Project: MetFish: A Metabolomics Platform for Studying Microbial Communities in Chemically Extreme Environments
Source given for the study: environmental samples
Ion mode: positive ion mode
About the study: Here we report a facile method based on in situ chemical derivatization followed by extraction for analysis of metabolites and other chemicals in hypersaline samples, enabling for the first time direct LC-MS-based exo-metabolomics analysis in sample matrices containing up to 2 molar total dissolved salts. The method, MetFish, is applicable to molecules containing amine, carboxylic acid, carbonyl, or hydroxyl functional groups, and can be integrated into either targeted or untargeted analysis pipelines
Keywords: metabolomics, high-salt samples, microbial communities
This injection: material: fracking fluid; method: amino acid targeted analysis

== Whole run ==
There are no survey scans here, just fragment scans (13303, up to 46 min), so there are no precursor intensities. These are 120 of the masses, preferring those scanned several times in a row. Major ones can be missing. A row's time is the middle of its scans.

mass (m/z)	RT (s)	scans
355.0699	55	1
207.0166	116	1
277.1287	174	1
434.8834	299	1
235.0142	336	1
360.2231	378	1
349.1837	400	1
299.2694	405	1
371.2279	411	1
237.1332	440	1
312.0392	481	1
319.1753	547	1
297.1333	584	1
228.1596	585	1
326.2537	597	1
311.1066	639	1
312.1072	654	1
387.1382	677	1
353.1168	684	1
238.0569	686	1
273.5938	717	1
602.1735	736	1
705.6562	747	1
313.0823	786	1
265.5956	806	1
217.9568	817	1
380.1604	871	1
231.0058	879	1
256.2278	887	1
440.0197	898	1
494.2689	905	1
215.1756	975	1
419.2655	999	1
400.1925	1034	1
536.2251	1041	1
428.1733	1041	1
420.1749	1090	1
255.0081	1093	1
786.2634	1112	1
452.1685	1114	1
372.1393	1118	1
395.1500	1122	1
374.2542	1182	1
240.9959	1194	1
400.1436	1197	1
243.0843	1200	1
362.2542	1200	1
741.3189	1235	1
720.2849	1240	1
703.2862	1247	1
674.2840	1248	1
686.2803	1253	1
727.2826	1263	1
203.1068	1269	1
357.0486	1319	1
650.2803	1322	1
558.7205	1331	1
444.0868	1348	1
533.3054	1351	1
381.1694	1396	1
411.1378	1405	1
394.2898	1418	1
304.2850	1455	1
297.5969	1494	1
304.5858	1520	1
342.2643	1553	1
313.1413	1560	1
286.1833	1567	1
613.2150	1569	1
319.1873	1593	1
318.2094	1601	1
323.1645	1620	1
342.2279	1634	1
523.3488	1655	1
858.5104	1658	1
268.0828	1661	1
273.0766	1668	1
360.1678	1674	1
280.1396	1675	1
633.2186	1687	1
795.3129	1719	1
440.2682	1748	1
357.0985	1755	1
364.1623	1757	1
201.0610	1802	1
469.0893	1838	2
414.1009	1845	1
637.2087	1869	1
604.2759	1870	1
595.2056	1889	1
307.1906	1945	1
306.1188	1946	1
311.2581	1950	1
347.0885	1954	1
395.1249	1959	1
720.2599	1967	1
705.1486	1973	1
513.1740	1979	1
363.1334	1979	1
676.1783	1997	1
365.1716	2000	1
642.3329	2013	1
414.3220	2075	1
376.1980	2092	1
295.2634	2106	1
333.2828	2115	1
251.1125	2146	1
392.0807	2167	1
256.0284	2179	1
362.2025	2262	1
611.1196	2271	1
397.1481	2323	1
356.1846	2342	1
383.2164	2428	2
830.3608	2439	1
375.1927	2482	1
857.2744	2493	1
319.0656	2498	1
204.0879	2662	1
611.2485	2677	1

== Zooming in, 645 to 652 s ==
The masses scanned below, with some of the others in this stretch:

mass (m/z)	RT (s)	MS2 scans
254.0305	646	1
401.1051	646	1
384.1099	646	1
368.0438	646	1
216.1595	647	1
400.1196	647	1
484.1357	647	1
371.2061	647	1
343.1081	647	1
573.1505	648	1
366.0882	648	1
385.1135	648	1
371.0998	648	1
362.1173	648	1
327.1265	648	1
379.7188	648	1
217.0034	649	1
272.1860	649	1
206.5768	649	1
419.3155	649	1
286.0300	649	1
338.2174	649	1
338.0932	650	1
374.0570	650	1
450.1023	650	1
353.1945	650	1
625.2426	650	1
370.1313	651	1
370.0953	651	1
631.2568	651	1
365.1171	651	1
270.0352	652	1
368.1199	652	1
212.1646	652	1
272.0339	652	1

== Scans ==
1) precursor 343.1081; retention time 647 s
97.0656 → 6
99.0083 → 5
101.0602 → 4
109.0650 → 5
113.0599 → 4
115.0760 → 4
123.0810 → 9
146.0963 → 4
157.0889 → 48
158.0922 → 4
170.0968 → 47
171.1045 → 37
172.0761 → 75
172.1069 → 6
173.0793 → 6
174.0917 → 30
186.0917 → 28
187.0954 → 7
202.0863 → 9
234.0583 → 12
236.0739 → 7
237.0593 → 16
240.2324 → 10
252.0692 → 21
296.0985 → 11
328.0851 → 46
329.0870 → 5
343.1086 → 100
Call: Reads as calcium adduct ion (CaC15H22NO4Na+). Confidence 0.51.

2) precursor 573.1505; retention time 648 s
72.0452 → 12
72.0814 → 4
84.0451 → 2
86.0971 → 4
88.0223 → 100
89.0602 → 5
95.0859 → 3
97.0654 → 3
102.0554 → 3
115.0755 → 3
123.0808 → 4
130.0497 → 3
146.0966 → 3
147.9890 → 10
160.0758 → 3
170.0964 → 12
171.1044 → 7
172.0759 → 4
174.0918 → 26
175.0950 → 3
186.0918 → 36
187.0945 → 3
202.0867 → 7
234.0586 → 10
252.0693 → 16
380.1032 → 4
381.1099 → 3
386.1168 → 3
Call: Small ions: 89.0602 C4H9O2+, 72.0452 C3H6NO+. No formula scored well. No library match.

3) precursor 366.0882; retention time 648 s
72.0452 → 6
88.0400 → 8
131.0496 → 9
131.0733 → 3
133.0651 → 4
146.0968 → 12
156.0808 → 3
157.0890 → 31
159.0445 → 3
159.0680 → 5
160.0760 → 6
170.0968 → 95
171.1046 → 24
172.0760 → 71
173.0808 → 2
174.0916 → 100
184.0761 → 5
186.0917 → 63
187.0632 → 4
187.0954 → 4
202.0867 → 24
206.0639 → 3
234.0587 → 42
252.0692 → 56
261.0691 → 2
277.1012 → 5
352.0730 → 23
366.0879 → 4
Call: Reads as calcium adduct ion (CaC10H22N4O6S+). Confidence 0.55.

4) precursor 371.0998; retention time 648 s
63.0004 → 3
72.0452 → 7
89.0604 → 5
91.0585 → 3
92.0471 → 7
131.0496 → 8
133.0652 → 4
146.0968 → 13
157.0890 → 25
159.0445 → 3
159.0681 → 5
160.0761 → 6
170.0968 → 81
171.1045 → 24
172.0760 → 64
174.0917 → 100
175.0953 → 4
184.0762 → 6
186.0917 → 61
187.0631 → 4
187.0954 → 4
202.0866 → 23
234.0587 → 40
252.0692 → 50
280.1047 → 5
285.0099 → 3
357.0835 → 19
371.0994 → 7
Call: Small ions: 146.0968 C10H12N+, 72.0452 C3H6NO+. No formula scored well. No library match.

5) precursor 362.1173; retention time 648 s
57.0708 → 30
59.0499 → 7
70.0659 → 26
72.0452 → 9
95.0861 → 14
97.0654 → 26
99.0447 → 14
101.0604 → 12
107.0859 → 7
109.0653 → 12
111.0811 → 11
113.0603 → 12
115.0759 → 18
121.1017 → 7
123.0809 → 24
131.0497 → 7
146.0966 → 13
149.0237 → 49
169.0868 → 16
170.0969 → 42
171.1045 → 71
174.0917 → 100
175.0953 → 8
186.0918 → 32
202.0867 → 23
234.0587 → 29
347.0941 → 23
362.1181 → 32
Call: Likely formula C17H19N3O4S ([M+H]+, ion C17H20N3O4S+). Confidence 0.84.
Candidates for C17H19N3O4S [M+H]+, with the chance of each: Cc1c(CO)noc1NS(=O)(=O)c1cccc2c(N(C)C)cccc12 (in silico), p=0.11; Cc1noc(NS(=O)(=O)c2cccc3c(N(C)C)cccc23)c1CO (in silico), p=0.08; not listed, p=0.81

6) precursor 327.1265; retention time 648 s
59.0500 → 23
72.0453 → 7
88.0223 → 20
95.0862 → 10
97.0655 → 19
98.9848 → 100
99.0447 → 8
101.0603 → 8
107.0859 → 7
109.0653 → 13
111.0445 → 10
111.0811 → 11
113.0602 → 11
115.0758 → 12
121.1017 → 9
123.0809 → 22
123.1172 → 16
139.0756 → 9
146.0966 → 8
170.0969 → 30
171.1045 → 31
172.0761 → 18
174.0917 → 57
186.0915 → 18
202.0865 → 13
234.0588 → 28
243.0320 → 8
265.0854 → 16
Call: Small ions: 123.1172 C9H15+, 123.0809 C8H11O+, 109.0653 C7H9O+, 97.0655 C6H9O+, 59.0500 C3H7O+. No formula scored well. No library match.

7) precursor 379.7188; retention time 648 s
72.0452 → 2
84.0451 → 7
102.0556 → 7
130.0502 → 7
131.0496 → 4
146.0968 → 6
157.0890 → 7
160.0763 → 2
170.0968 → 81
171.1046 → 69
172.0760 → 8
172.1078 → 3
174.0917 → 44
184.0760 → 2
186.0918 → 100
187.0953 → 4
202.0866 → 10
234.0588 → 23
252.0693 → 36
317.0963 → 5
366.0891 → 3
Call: Small ions: 146.0968 C10H12N+, 130.0502 C5H8NO3+, 102.0556 C4H8NO2+, 84.0451 C4H6NO+. No formula scored well. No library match.

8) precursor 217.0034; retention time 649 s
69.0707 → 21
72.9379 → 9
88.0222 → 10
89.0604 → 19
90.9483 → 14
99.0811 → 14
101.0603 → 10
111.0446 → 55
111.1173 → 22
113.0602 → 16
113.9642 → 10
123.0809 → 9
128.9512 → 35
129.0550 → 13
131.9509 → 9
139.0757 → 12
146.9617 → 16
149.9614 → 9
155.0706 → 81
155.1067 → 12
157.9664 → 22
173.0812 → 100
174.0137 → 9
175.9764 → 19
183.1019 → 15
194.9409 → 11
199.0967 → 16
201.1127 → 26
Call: No formula scored well. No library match.

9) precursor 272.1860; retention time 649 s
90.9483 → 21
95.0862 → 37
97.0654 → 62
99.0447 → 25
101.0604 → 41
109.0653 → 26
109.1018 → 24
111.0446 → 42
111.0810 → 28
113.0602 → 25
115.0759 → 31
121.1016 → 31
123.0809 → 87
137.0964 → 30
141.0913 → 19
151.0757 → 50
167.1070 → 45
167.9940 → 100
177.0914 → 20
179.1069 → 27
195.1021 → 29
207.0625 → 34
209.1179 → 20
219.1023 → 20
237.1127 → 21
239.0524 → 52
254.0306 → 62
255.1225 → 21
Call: Ion formula probably C14H26NO4+. The call may need more than this one scan. Confidence 0.58.

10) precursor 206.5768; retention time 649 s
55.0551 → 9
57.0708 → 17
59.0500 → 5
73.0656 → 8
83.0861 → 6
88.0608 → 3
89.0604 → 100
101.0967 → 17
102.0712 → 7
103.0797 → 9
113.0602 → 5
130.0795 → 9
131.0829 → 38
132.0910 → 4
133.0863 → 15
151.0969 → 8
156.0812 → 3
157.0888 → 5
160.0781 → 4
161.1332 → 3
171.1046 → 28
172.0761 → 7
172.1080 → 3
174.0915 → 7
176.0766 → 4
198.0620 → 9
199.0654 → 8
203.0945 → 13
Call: No formula scored well. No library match.

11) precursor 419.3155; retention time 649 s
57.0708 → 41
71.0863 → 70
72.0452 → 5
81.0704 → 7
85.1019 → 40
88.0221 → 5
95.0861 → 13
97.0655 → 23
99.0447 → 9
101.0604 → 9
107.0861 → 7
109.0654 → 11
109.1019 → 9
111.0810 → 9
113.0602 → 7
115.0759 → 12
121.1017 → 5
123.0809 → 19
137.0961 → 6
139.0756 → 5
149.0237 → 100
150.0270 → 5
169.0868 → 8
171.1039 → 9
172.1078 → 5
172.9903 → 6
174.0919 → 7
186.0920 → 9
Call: Ion formula probably C26H43O4+. The call may need more than this one scan. Confidence 0.61.

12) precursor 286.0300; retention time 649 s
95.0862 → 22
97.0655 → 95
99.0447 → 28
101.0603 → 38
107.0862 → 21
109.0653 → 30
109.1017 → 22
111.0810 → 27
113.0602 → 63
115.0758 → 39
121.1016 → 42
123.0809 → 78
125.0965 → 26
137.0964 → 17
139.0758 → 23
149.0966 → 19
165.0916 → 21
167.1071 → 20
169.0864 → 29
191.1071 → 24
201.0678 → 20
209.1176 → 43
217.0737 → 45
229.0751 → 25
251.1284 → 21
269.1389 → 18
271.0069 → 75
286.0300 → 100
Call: Ranked ion formulas (unconfirmed): C12H13ClNO3S+, score 0.20. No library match.

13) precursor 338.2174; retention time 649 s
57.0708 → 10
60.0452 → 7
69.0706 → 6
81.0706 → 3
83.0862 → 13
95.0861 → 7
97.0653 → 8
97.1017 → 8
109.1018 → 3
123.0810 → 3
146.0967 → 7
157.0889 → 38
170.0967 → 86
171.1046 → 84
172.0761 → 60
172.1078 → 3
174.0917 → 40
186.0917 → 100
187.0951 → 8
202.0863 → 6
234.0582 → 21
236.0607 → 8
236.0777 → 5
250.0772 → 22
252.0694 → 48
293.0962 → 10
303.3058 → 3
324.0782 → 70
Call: Ion formula probably C15H32NO7+. This ion alone may not settle the call. Confidence 0.83.

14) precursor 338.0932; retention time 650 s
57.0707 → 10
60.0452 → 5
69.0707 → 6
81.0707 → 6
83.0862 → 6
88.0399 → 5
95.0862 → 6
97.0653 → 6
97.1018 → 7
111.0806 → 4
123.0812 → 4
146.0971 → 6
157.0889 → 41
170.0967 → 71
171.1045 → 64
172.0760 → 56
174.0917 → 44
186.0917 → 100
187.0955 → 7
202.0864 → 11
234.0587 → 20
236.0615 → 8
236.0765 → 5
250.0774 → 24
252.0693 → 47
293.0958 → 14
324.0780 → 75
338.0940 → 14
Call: Reads as calcium adduct ion (CaC9H22N4O5S+). Confidence 0.53.

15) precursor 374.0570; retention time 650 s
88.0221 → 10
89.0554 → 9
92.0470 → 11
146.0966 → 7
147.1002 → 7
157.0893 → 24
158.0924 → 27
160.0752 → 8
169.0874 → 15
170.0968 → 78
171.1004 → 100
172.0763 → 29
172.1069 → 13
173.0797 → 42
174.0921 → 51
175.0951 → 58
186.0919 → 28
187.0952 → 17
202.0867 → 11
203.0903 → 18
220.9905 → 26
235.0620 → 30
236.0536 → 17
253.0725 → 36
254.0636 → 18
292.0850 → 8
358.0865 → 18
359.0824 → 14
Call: Small ions: 169.0874 C9H13O3+, 146.0966 C10H12N+. No formula scored well. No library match.

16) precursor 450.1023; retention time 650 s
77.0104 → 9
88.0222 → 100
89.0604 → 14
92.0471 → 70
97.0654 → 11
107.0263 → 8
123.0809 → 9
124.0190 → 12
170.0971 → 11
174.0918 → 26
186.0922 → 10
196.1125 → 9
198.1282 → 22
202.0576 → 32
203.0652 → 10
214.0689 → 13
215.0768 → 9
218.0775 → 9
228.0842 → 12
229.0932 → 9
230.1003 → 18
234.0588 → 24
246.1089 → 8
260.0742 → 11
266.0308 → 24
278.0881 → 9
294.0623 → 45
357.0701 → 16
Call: Small ions: 123.0809 C8H11O+, 97.0654 C6H9O+, 89.0604 C4H9O2+. No formula scored well. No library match.

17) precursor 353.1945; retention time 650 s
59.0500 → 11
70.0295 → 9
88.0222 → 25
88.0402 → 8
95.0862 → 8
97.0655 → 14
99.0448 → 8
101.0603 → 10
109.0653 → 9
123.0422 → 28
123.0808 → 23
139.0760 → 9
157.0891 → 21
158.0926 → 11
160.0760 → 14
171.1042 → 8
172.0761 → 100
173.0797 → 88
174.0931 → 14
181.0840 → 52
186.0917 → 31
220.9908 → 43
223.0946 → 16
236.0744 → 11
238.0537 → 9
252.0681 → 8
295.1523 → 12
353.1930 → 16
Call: Small ions: 158.0926 C6H12N3O2+, 123.0808 C8H11O+, 101.0603 C5H9O2+, 97.0655 C6H9O+, 59.0500 C3H7O+. No formula scored well. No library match.

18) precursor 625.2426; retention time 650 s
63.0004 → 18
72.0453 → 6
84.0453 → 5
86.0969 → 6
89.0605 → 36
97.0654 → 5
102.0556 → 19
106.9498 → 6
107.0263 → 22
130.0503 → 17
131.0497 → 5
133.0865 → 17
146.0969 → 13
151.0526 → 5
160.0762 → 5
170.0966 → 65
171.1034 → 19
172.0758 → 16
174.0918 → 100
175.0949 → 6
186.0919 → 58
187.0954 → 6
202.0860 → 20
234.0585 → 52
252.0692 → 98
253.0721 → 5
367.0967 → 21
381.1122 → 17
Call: Small ions: 146.0969 C10H12N+, 133.0865 C6H13O3+, 130.0503 C5H8NO3+, 102.0556 C4H8NO2+, 89.0605 C4H9O2+. Often a marker: 133.0865 (polyethylene glycol unit), 89.0605 (polyethylene glycol unit); isomers are possible. No formula scored well. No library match.

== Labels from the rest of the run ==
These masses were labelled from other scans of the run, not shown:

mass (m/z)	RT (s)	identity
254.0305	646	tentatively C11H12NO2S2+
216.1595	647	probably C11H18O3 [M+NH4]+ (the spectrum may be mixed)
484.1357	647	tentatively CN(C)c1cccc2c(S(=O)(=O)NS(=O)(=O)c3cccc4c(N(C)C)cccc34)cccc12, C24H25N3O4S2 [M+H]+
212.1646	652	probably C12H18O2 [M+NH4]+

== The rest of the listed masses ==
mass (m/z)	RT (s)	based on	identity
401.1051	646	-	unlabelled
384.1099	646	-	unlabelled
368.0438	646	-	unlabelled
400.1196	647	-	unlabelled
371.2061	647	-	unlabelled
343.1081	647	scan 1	probably a calcium adduct ion
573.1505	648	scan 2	unlabelled
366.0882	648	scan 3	probably a calcium adduct ion
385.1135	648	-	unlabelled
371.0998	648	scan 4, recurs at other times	unlabelled (perhaps background, or a peak's tail)
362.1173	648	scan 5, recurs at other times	probably C17H19N3O4S [M+H]+ (perhaps background, or a peak's tail)
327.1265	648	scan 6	unlabelled
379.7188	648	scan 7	unlabelled
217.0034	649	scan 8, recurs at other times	unlabelled (perhaps background, or a peak's tail)
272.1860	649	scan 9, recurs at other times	tentatively C14H26NO4+ (perhaps background, or a peak's tail)
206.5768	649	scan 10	unlabelled
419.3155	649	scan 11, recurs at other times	tentatively C26H43O4+ (perhaps background, or a peak's tail)
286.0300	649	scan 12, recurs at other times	unlabelled (perhaps background, or a peak's tail)
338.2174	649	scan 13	tentatively C15H32NO7+
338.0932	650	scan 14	probably a calcium adduct ion
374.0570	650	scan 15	unlabelled
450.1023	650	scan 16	unlabelled
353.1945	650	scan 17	unlabelled
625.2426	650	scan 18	unlabelled
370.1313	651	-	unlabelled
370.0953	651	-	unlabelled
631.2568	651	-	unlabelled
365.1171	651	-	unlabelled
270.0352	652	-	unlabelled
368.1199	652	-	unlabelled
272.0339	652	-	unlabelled